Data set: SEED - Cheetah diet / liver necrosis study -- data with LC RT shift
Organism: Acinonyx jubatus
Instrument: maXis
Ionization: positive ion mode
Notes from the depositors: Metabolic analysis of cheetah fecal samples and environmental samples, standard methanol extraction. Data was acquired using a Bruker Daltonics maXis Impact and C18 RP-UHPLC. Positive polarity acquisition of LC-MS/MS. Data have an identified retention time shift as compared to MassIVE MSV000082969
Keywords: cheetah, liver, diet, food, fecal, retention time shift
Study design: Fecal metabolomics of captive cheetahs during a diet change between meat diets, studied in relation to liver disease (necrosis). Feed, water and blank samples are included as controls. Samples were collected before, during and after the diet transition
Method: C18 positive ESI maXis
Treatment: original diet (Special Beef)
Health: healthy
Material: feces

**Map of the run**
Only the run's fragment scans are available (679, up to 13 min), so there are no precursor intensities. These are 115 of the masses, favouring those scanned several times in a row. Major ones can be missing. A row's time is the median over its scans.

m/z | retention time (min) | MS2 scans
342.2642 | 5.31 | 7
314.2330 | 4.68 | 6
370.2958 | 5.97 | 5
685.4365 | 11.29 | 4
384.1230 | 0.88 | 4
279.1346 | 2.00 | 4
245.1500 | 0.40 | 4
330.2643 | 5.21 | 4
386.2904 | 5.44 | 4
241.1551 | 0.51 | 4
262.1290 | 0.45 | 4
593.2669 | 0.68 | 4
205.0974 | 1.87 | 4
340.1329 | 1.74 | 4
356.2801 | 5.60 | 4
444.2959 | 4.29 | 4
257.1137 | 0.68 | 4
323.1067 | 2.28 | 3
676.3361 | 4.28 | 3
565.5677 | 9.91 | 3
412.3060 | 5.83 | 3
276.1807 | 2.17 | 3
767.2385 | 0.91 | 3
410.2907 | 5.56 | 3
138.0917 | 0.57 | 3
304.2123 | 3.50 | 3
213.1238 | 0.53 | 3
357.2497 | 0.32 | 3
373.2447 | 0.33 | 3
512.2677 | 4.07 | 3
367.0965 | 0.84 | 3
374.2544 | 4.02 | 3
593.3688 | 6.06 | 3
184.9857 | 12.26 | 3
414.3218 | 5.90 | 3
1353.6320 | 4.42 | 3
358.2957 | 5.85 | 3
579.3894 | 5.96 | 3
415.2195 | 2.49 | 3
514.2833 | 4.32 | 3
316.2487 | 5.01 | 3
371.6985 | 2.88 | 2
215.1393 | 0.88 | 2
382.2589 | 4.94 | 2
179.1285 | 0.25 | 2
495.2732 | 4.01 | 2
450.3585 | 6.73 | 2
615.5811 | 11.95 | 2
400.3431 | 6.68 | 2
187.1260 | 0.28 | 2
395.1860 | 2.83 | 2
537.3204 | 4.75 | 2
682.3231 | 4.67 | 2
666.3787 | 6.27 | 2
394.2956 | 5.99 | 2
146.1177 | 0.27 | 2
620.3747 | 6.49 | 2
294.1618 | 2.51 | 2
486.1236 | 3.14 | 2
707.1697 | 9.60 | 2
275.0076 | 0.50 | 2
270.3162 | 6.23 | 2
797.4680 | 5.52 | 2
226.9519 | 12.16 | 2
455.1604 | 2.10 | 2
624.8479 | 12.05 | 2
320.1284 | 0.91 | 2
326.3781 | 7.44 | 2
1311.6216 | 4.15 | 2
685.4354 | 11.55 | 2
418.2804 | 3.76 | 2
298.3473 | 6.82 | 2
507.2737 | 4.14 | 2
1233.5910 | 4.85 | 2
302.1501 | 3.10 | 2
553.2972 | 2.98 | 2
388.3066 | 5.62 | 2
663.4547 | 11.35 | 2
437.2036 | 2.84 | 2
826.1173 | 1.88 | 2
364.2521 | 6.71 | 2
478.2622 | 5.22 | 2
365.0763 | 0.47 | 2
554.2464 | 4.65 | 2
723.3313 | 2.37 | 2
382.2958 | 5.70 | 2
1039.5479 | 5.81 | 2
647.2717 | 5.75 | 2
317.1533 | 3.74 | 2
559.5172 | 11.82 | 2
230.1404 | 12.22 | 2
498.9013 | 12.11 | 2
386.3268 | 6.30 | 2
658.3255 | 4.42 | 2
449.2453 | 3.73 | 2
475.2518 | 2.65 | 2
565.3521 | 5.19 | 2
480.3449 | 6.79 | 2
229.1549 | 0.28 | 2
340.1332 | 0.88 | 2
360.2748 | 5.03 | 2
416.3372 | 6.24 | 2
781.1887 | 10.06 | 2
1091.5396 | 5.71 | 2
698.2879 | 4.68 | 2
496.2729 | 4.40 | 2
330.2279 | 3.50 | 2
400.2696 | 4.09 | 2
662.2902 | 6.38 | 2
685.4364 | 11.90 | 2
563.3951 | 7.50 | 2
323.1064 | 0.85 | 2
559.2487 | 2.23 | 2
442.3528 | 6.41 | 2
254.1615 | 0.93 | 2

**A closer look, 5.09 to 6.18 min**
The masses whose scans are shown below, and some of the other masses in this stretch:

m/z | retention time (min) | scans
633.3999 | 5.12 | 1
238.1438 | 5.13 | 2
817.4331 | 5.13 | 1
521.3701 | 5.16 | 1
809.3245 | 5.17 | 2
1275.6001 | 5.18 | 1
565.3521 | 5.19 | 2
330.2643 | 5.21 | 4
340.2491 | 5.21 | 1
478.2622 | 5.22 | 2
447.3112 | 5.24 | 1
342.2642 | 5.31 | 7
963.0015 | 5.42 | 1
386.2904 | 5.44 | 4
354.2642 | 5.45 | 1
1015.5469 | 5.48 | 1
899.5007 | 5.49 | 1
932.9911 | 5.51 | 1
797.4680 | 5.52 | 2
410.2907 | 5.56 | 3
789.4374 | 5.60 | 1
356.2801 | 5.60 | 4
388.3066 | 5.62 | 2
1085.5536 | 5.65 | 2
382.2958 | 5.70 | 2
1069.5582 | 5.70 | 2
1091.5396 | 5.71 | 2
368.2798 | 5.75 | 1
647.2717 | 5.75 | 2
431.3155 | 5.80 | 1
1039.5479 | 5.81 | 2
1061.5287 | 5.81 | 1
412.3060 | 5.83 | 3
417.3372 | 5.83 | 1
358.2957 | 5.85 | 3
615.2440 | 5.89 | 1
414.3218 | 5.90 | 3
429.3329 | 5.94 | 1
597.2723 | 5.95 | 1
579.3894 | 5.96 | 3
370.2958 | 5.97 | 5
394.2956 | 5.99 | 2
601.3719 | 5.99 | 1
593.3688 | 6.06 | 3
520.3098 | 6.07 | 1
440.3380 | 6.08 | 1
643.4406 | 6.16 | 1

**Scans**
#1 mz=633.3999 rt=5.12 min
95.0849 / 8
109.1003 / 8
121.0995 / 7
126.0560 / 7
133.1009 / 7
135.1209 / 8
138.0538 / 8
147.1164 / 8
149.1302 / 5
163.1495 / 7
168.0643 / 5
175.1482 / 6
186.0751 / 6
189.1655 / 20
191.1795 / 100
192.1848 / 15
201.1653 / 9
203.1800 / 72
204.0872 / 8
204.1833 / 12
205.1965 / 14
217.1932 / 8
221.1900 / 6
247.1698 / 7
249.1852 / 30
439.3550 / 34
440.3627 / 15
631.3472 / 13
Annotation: Fragments with one fitting formula: 147.1164 C11H15+, 133.1009 C10H13+, 126.0560 C6H8NO2+, 95.0849 C7H11+. No formula scored well. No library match.

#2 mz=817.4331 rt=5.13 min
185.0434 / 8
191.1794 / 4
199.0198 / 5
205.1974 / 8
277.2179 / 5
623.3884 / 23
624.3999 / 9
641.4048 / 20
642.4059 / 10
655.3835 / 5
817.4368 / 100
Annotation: The ion is C42H66NaO14+. (p = 0.99).
Fragment ions: 817.4368 C42H66NaO14+ (precursor); 655.3835 C36H56NaO9+; 641.4048 C36H58NaO8+; 277.2179 C18H29O2+; 191.1794 C14H23+; 185.0434 C6H10NaO5+

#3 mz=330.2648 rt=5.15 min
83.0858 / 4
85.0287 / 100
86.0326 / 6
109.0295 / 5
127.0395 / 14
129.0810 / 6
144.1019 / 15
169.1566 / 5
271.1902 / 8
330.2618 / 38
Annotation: Lipid: CAR 11:0 (C18H35NO4, [M+H]+). Branching and the place of the chain on the backbone are not determined.
Fragment ions: 330.2618 C18H36NO4+ (precursor); 271.1902 C15H27O4+ (C3H9N lost); 144.1019 C7H14NO2+; 127.0395 C6H7O3+; 109.0295 C6H5O2+; 85.0287 C4H5O2+; 83.0858 C6H11+

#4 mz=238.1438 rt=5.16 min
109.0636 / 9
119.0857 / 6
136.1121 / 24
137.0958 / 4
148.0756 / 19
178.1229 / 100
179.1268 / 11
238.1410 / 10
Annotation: C13H20NO3+; most likely C13H19NO3 as [M+H]+. No structure assigned. (p = 0.85).
Fragment ions: 178.1229 C11H16NO+ (C2H4O2 lost); 148.0756 C9H10NO+ (C4H10O2 lost); 137.0958 C9H13O+; 136.1121 C9H14N+; 119.0857 C9H11+

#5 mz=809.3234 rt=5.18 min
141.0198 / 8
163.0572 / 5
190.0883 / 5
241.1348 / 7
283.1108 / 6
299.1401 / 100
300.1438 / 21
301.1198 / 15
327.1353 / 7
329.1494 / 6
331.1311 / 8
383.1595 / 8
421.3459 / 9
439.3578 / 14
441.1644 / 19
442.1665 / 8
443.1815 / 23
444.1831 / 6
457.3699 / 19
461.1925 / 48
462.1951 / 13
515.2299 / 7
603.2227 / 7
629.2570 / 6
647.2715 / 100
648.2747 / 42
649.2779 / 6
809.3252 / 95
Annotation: Best ion formula, uncertain: C40H49N4O14+. (p = 0.58).
Fragment ions: 809.3252 C40H49N4O14+ (precursor); 461.1925 C23H29N2O8+; 383.1595 C21H23N2O5+; 331.1311 C17H19N2O5+; 329.1494 C18H21N2O4+; 327.1353 C18H19N2O4+; 301.1198 C16H17N2O4+; 299.1401 C17H19N2O3+; 241.1348 C15H17N2O+

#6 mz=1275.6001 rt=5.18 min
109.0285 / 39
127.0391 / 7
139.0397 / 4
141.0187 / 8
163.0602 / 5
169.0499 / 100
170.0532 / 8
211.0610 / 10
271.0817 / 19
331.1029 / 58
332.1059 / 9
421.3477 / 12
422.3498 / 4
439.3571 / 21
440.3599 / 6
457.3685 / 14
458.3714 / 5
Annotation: [M+H]+ of C61H94O28; probably Soyasaponin Af, CC(=O)OCC1OC(OC2C(O)COC(OC3C(O)C(C)(C)CC4C5=CCC6C7(C)CCC(OC8OC(C(=O)O)C(O)C(O)C8OC8OC(CO)C(O)C(O)C8O)C(C)(CO)C7CCC6(C)C5(C)CCC43C)C2O)C(OC(C)=O)C(OC(C)=O)C1OC(C)=O or a near isomer. (p = 0.78). Class: Organooxygen compounds.
Fragment ions: 457.3685 C30H49O3+; 439.3571 C30H47O2+; 421.3477 C30H45O+; 331.1029 C14H19O9+; 271.0817 C12H15O7+; 211.0610 C10H11O5+; 169.0499 C8H9O4+; 163.0602 C6H11O5+; 141.0187 C6H5O4+; 139.0397 C7H7O3+; 127.0391 C6H7O3+; 109.0285 C6H5O2+

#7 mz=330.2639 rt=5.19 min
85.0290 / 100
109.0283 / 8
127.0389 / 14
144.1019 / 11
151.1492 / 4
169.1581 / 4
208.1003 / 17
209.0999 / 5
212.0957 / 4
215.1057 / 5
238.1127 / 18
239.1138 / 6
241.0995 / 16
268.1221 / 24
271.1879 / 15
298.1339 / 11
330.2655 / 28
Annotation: The ion is C18H36NO4+. (p = 0.97).
Fragment ions: 330.2655 C18H36NO4+ (precursor); 169.1581 C11H21O+; 151.1492 C11H19+; 144.1019 C7H14NO2+; 127.0389 C6H7O3+; 109.0283 C6H5O2+; 85.0290 C4H5O2+

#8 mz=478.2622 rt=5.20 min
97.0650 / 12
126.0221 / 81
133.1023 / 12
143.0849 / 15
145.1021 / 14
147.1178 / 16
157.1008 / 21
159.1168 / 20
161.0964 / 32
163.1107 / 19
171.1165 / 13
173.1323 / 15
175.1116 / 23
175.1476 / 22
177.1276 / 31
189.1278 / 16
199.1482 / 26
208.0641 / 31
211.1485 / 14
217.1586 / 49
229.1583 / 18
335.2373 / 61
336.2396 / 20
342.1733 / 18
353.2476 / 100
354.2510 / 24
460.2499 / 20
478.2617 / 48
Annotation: C26H40NO5S+; most likely C26H39NO5S as [M+H]+. No structure assigned. (p = 0.92). Class: Steroids and steroid derivatives.
Fragment ions: 478.2617 C26H40NO5S+ (precursor); 353.2476 C24H33O2+; 342.1733 C17H28NO4S+; 335.2373 C24H31O+; 229.1583 C16H21O+; 217.1586 C15H21O+; 211.1485 C16H19+; 208.0641 C7H14NO4S+; 199.1482 C15H19+; 189.1278 C13H17O+; 177.1276 C12H17O+; 175.1476 C13H19+; 175.1116 C12H15O+; 173.1323 C13H17+; 171.1165 C13H15+; 161.0964 C11H13O+; 159.1168 C12H15+; 157.1008 C12H13+; 147.1178 C11H15+; 145.1021 C11H13+; 143.0849 C11H11+; 133.1023 C10H13+; 126.0221 C2H8NO3S+; 97.0650 C6H9O+
Structure candidates, most likely first: CC(CCC(=O)NCCS(=O)(=O)O)C1CCC2C3C=CC4=CC(=O)CCC4(C)C3CCC12C as [M+H]+ (in silico): 17%; CC(CCC(=O)NCCS(=O)(=O)O)C1CCC2C3C(O)CC4=CC(=O)CCC4(C)C3CCC12C as [M+H-H2O]+: 6%; other: 77%

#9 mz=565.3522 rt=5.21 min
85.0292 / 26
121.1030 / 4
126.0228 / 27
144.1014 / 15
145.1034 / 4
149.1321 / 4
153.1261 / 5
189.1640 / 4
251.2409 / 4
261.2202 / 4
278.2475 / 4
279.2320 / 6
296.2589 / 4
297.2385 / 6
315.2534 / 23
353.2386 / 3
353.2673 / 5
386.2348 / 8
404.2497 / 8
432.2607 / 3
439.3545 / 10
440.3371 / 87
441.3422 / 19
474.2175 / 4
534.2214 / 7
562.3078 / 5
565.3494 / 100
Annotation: C27H53N2O8S+; most likely C27H52N2O8S as [M+H]+. No structure assigned. (p = 0.96). Class: Fatty Acyls.
Fragment ions: 565.3494 C27H53N2O8S+ (precursor); 440.3371 C25H46NO5+; 439.3545 C25H47N2O4+; 432.2607 C21H38NO8+; 386.2348 C20H36NO4S+; 315.2534 C18H35O4+; 296.2589 C18H34NO2+; 279.2320 C18H31O2+; 278.2475 C18H32NO+; 189.1640 C14H21+; 149.1321 C11H17+; 144.1014 C7H14NO2+; 126.0228 C2H8NO3S+; 85.0292 C4H5O2+
Structure candidates for C27H52N2O8S [M+H]+, most likely first: C[N+](C)(C)CC(CC(=O)[O-])OC(=O)CCCCCCCCCCCCCCCCC(=O)NCCS(=O)(=O)O (in silico): 22%; other: 78%

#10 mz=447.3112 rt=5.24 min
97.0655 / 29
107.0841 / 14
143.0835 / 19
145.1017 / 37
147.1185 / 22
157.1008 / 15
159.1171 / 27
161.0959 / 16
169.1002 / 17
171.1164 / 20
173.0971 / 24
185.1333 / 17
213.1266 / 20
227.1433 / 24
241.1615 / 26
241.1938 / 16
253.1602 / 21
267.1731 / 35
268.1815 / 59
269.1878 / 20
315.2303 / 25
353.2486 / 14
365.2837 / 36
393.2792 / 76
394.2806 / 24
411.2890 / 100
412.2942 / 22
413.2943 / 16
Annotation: Tentatively 7alpha,12alpha-dihydroxy-3-oxocholest-4-en-27-oic acid, CC(CCCC(C)C1CCC2C3C(O)CC4=CC(=O)CCC4(C)C3CC(O)C12C)C(=O)O (C27H42O5, [M+H]+). (p = 0.69). Class: Steroids and steroid derivatives.
Fragment ions: 411.2890 C27H39O3+ (2 H2O lost); 393.2792 C27H37O2+ (3 H2O lost); 365.2837 C26H37O+; 353.2486 C24H33O2+; 268.1815 C19H24O+•; 227.1433 C16H19O+; 185.1333 C14H17+; 173.0971 C12H13O+; 171.1164 C13H15+; 161.0959 C11H13O+; 159.1171 C12H15+; 157.1008 C12H13+; 145.1017 C11H13+; 97.0655 C6H9O+
Structure candidates for C27H42O5 [M+H]+, most likely first: 7alpha,12alpha-dihydroxy-3-oxocholest-4-en-27-oic acid, CC(CCCC(C)C1CCC2C3C(O)CC4=CC(=O)CCC4(C)C3CC(O)C12C)C(=O)O: 69%; CC(CCC(=O)C(C)(C)O)C1CCC2C3C(O)CC4=CC(=O)CCC4(C)C3CC(O)C12C: 5%; other: 26%

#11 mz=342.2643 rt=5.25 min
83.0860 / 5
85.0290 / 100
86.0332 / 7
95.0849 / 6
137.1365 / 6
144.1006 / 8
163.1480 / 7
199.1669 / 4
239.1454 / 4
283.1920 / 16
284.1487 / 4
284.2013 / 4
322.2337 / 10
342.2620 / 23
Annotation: The ion is C19H36NO4+. (p = 1.00). Class: Fatty Acyls.
Fragment ions: 342.2620 C19H36NO4+ (precursor); 283.1920 C16H27O4+ (C3H9N lost); 163.1480 C12H19+; 95.0849 C7H11+; 85.0290 C4H5O2+; 83.0860 C6H11+

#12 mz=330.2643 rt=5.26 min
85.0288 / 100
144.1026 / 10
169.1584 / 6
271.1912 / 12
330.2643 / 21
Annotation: Lipid: CAR 11:0 (C18H35NO4, [M+H]+).
Fragment ions: 330.2643 C18H36NO4+ (precursor); 271.1912 C15H27O4+ (C3H9N lost); 169.1584 C11H21O+; 144.1026 C7H14NO2+; 85.0288 C4H5O2+

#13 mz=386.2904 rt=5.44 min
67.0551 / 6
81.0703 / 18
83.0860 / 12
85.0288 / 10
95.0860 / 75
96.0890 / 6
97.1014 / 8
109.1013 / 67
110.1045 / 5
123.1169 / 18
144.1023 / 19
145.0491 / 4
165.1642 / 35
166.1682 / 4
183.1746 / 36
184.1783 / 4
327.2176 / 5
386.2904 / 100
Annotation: C21H40NO5+; most likely C21H39NO5 as [M+H]+. No structure assigned. (p = 0.85).
Fragment ions: 386.2904 C21H40NO5+ (precursor); 327.2176 C18H31O5+ (C3H9N lost); 183.1746 C12H23O+; 165.1642 C12H21+; 145.0491 C6H9O4+; 144.1023 C7H14NO2+; 123.1169 C9H15+; 109.1013 C8H13+; 97.1014 C7H13+; 95.0860 C7H11+; 85.0288 C4H5O2+; 83.0860 C6H11+; 81.0703 C6H9+; 67.0551 C5H7+

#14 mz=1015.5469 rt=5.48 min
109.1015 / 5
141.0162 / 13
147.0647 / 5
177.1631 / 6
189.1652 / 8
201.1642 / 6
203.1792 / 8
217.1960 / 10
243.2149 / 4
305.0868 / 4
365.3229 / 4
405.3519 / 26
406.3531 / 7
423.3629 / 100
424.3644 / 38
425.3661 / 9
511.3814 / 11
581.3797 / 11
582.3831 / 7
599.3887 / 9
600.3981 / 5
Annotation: C51H83O20+; most likely C51H82O20 as [M+H]+. No structure assigned. (p = 0.88).
Fragment ions: 511.3814 C33H51O4+; 423.3629 C30H47O+; 405.3519 C30H45+; 365.3229 C27H41+; 305.0868 C12H17O9+; 217.1960 C16H25+; 203.1792 C15H23+; 201.1642 C15H21+; 177.1631 C13H21+; 147.0647 C6H11O4+; 109.1015 C8H13+

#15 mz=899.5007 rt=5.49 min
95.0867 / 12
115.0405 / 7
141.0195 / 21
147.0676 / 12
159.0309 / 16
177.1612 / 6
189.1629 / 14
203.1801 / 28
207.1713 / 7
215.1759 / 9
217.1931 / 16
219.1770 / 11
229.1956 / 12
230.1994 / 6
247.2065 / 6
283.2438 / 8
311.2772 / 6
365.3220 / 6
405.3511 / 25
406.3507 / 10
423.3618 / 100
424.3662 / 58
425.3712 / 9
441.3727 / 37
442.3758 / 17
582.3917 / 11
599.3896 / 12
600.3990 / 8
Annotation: No formula scored well. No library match.

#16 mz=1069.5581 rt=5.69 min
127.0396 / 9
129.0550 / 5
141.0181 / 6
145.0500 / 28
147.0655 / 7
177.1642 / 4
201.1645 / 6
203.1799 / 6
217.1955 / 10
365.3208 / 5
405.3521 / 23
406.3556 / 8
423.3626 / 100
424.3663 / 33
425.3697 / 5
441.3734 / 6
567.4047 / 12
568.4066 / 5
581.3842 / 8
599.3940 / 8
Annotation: [M+H]+ of C54H84O21; probably Soyasaponin bg, CC1=C(O)C(=O)CC(OC2CC(C)(C)CC3C4=CCC5C6(C)CCC(OC7OC(C(=O)O)C(O)C(O)C7OC7OC(CO)C(O)C(O)C7OC7OC(C)C(O)C(O)C7O)C(C)(CO)C6CCC5(C)C4(C)CCC23C)O1 or a near isomer. (p = 0.72).
Fragment ions: 599.3940 C36H55O7+; 441.3734 C30H49O2+; 423.3626 C30H47O+; 405.3521 C30H45+; 365.3208 C27H41+; 217.1955 C16H25+; 203.1799 C15H23+; 201.1645 C15H21+; 177.1642 C13H21+; 147.0655 C6H11O4+; 145.0500 C6H9O4+; 141.0181 C6H5O4+; 129.0550 C6H9O3+; 127.0396 C6H7O3+

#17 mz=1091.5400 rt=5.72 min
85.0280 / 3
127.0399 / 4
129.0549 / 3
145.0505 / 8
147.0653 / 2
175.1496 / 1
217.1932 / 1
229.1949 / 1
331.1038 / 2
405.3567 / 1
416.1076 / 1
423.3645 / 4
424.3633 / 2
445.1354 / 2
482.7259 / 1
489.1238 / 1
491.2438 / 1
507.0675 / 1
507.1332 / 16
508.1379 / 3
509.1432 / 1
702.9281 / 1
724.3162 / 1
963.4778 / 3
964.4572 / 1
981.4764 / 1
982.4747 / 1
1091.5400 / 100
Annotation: Appears at about the same time as scan 16, and the two masses fit one molecule, C54H84O21, as [M+H]+ there and [M+Na]+ here. [M+Na]+ of C54H84O21; probably Soyasaponin bg, CC1=C(O)C(=O)CC(OC2CC(C)(C)CC3C4=CCC5C6(C)CCC(OC7OC(C(=O)O)C(O)C(O)C7OC7OC(CO)C(O)C(O)C7OC7OC(C)C(O)C(O)C7O)C(C)(CO)C6CCC5(C)C4(C)CCC23C)O1 or a near isomer. (p = 0.79).
Fragment ions: 1091.5400 C54H84NaO21+ (precursor); 445.1354 C19H25O12+; 423.3645 C30H47O+; 405.3567 C23H49O5+; 331.1038 C14H19O9+; 229.1949 C17H25+; 147.0653 C6H11O4+; 145.0505 C6H9O4+; 129.0549 C6H9O3+; 127.0399 C6H7O3+; 85.0280 C4H5O2+

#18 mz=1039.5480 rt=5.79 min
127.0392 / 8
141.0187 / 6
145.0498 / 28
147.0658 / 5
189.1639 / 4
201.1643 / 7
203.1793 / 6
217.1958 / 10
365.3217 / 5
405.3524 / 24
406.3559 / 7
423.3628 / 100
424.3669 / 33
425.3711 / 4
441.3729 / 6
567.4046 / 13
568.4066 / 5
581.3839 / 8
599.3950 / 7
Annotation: [M+H]+ of C53H82O20; probably 3-Rha(1-2)Ara(1-2)GluA-22-DDMP Soyasaponenol B (NMR), CC1=C(O)C(=O)CC(OC2CC(C)(C)CC3C4=CCC5C6(C)CCC(OC7OC(C(=O)O)C(O)C(O)C7OC7OCC(O)C(O)C7OC7OC(C)C(O)C(O)C7O)C(C)(CO)C6CCC5(C)C4(C)CCC23C)O1 or a near isomer. (p = 0.80). Class: Organooxygen compounds.
Fragment ions: 599.3950 C36H55O7+; 581.3839 C36H53O6+; 441.3729 C30H49O2+; 423.3628 C30H47O+; 405.3524 C30H45+; 365.3217 C27H41+; 217.1958 C16H25+; 203.1793 C15H23+; 201.1643 C15H21+; 189.1639 C14H21+; 147.0658 C6H11O4+; 145.0498 C6H9O4+; 141.0187 C6H5O4+; 127.0392 C6H7O3+

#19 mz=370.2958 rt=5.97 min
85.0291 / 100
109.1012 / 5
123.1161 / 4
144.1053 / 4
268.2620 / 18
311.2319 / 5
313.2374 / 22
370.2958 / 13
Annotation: A weak lead: CAR 14:1, C21H40NO4, [M]+. (p = 0.50).
Fragment ions: 370.2958 C21H40NO4+ (precursor); 313.2374 C18H33O4+ (C3H7N lost); 123.1161 C9H15+; 109.1012 C8H13+; 85.0291 C4H5O2+

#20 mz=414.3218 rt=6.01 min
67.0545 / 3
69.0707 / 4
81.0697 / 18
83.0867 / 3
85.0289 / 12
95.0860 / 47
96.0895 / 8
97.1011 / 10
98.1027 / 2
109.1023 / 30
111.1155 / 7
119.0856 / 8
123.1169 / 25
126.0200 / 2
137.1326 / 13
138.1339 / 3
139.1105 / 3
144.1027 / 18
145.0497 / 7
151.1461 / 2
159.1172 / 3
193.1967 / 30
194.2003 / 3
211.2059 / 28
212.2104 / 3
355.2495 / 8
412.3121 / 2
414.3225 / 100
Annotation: A weak lead: CAR 16:1;O, C23H43NO5, [M+H]+. (p = 0.52).
Fragment ions: 414.3225 C23H44NO5+ (precursor); 355.2495 C20H35O5+ (C3H9N lost); 211.2059 C14H27O+; 159.1172 C12H15+; 145.0497 C6H9O4+; 144.1027 C7H14NO2+; 137.1326 C10H17+; 123.1169 C9H15+; 119.0856 C9H11+; 109.1023 C8H13+; 97.1011 C7H13+; 95.0860 C7H11+; 85.0289 C4H5O2+; 83.0867 C6H11+; 81.0697 C6H9+; 69.0707 C5H9+; 67.0545 C5H7+

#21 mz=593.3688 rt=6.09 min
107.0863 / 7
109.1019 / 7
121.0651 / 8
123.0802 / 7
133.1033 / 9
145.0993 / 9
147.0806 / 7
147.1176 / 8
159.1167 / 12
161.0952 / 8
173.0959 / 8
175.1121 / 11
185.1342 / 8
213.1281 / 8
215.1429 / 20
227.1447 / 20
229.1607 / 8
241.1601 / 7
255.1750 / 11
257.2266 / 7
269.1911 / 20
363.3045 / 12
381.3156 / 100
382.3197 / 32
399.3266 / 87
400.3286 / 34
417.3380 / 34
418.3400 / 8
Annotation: C33H53O9+; most likely C33H52O9 as [M+H]+. No structure assigned. (p = 0.75).
Fragment ions: 417.3380 C27H45O3+; 399.3266 C27H43O2+; 381.3156 C27H41O+; 363.3045 C27H39+; 269.1911 C19H25O+; 257.2266 C19H29+; 255.1750 C18H23O+; 241.1601 C17H21O+; 227.1447 C16H19O+; 215.1429 C15H19O+; 213.1281 C15H17O+; 175.1121 C12H15O+; 173.0959 C12H13O+; 159.1167 C12H15+; 147.1176 C11H15+; 147.0806 C10H11O+; 123.0802 C8H11O+; 121.0651 C8H9O+; 109.1019 C8H13+; 107.0863 C8H11+

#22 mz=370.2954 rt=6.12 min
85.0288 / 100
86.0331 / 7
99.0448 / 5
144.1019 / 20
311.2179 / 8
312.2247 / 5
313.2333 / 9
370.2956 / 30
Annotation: A weak lead: CAR 14:1, C21H40NO4, [M]+. (p = 0.57).
Fragment ions: 370.2956 C21H40NO4+ (precursor); 144.1019 C7H14NO2+; 99.0448 C5H7O2+; 85.0288 C4H5O2+

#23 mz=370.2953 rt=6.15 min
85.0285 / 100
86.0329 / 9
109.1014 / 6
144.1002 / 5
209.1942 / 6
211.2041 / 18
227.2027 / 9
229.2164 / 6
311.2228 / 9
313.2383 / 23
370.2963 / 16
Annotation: A weak lead: CAR 14:1, C21H40NO4, [M]+. (p = 0.51).
Fragment ions: 370.2963 C21H40NO4+ (precursor); 313.2383 C18H33O4+ (C3H7N lost); 311.2228 C18H31O4+ (C3H9N lost); 229.2164 C14H29O2+; 109.1014 C8H13+; 85.0285 C4H5O2+

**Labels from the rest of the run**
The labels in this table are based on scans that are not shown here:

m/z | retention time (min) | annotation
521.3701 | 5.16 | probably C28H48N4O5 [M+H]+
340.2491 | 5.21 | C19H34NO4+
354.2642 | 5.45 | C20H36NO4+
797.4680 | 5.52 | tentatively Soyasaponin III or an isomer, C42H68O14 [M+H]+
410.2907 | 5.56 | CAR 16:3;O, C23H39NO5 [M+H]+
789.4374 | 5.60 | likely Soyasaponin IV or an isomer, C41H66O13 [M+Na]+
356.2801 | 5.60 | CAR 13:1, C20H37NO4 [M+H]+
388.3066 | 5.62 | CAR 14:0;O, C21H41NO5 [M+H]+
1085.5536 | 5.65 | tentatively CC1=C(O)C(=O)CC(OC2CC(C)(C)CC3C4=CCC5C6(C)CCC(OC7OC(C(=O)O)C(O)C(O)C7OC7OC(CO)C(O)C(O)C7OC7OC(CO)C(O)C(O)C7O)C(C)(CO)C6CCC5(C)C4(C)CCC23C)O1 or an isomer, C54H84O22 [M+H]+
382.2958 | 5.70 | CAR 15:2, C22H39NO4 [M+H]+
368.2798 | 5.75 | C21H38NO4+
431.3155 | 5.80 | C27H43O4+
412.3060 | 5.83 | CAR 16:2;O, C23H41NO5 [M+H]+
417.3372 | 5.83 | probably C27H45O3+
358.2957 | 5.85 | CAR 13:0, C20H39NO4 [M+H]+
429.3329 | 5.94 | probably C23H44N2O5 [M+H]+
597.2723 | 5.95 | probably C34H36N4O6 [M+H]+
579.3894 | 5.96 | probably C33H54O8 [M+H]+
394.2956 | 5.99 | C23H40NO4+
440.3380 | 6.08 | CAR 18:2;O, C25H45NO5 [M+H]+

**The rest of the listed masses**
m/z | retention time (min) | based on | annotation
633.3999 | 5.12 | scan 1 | unknown
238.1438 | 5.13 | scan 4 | probably C13H19NO3 [M+H]+
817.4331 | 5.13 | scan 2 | C42H66NaO14+
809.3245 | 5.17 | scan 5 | tentatively C40H49N4O14+
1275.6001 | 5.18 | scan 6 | likely Soyasaponin Af or an isomer, C61H94O28 [M+H]+
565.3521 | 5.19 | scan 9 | probably C27H52N2O8S [M+H]+
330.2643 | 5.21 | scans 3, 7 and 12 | CAR 11:0, C18H35NO4 [M+H]+
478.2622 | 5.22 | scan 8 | probably C26H39NO5S [M+H]+
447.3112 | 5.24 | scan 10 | tentatively 7alpha,12alpha-dihydroxy-3-oxocholest-4-en-27-oic acid, C27H42O5 [M+H]+
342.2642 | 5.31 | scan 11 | C19H36NO4+
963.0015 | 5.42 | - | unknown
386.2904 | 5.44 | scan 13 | probably C21H39NO5 [M+H]+
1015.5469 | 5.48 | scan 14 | probably C51H82O20 [M+H]+
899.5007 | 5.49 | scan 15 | unknown
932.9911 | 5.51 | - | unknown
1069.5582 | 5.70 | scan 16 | likely Soyasaponin bg or an isomer, C54H84O21 [M+H]+
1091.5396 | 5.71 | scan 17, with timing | probably [M+Na]+ of the molecule that gives 1069.5582 (likely Soyasaponin bg or an isomer)
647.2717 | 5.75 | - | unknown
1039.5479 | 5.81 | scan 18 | likely 3-Rha(1-2)Ara(1-2)GluA-22-DDMP Soyasaponenol B (NMR) or an isomer, C53H82O20 [M+H]+
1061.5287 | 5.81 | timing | probably [M+Na]+ of the molecule that gives 1039.5479 (C53H82O20)
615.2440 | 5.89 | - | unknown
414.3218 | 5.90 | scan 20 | tentatively CAR 16:1;O, C23H43NO5 [M+H]+
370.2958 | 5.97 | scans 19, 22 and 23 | tentatively CAR 14:1, C21H40NO4 [M]+
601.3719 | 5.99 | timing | probably [M+Na]+ of the molecule that gives 579.3894 (C33H54O8)
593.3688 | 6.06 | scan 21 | probably C33H52O9 [M+H]+
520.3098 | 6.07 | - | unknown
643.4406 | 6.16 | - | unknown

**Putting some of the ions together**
- At 5.70 min, 2 masses probably come from one molecule, likely Soyasaponin bg or an isomer (C54H84O21): 1069.5582 [M+H]+ and 1091.5396 [M+Na]+.
- At 5.81 min, 2 masses probably come from one molecule, likely 3-Rha(1-2)Ara(1-2)GluA-22-DDMP Soyasaponenol B (NMR) or an isomer (C53H82O20): 1039.5479 [M+H]+ and 1061.5287 [M+Na]+.
- At 5.96 min, 2 masses probably come from one molecule, C33H54O8: 579.3894 [M+H]+ and 601.3719 [M+Na]+.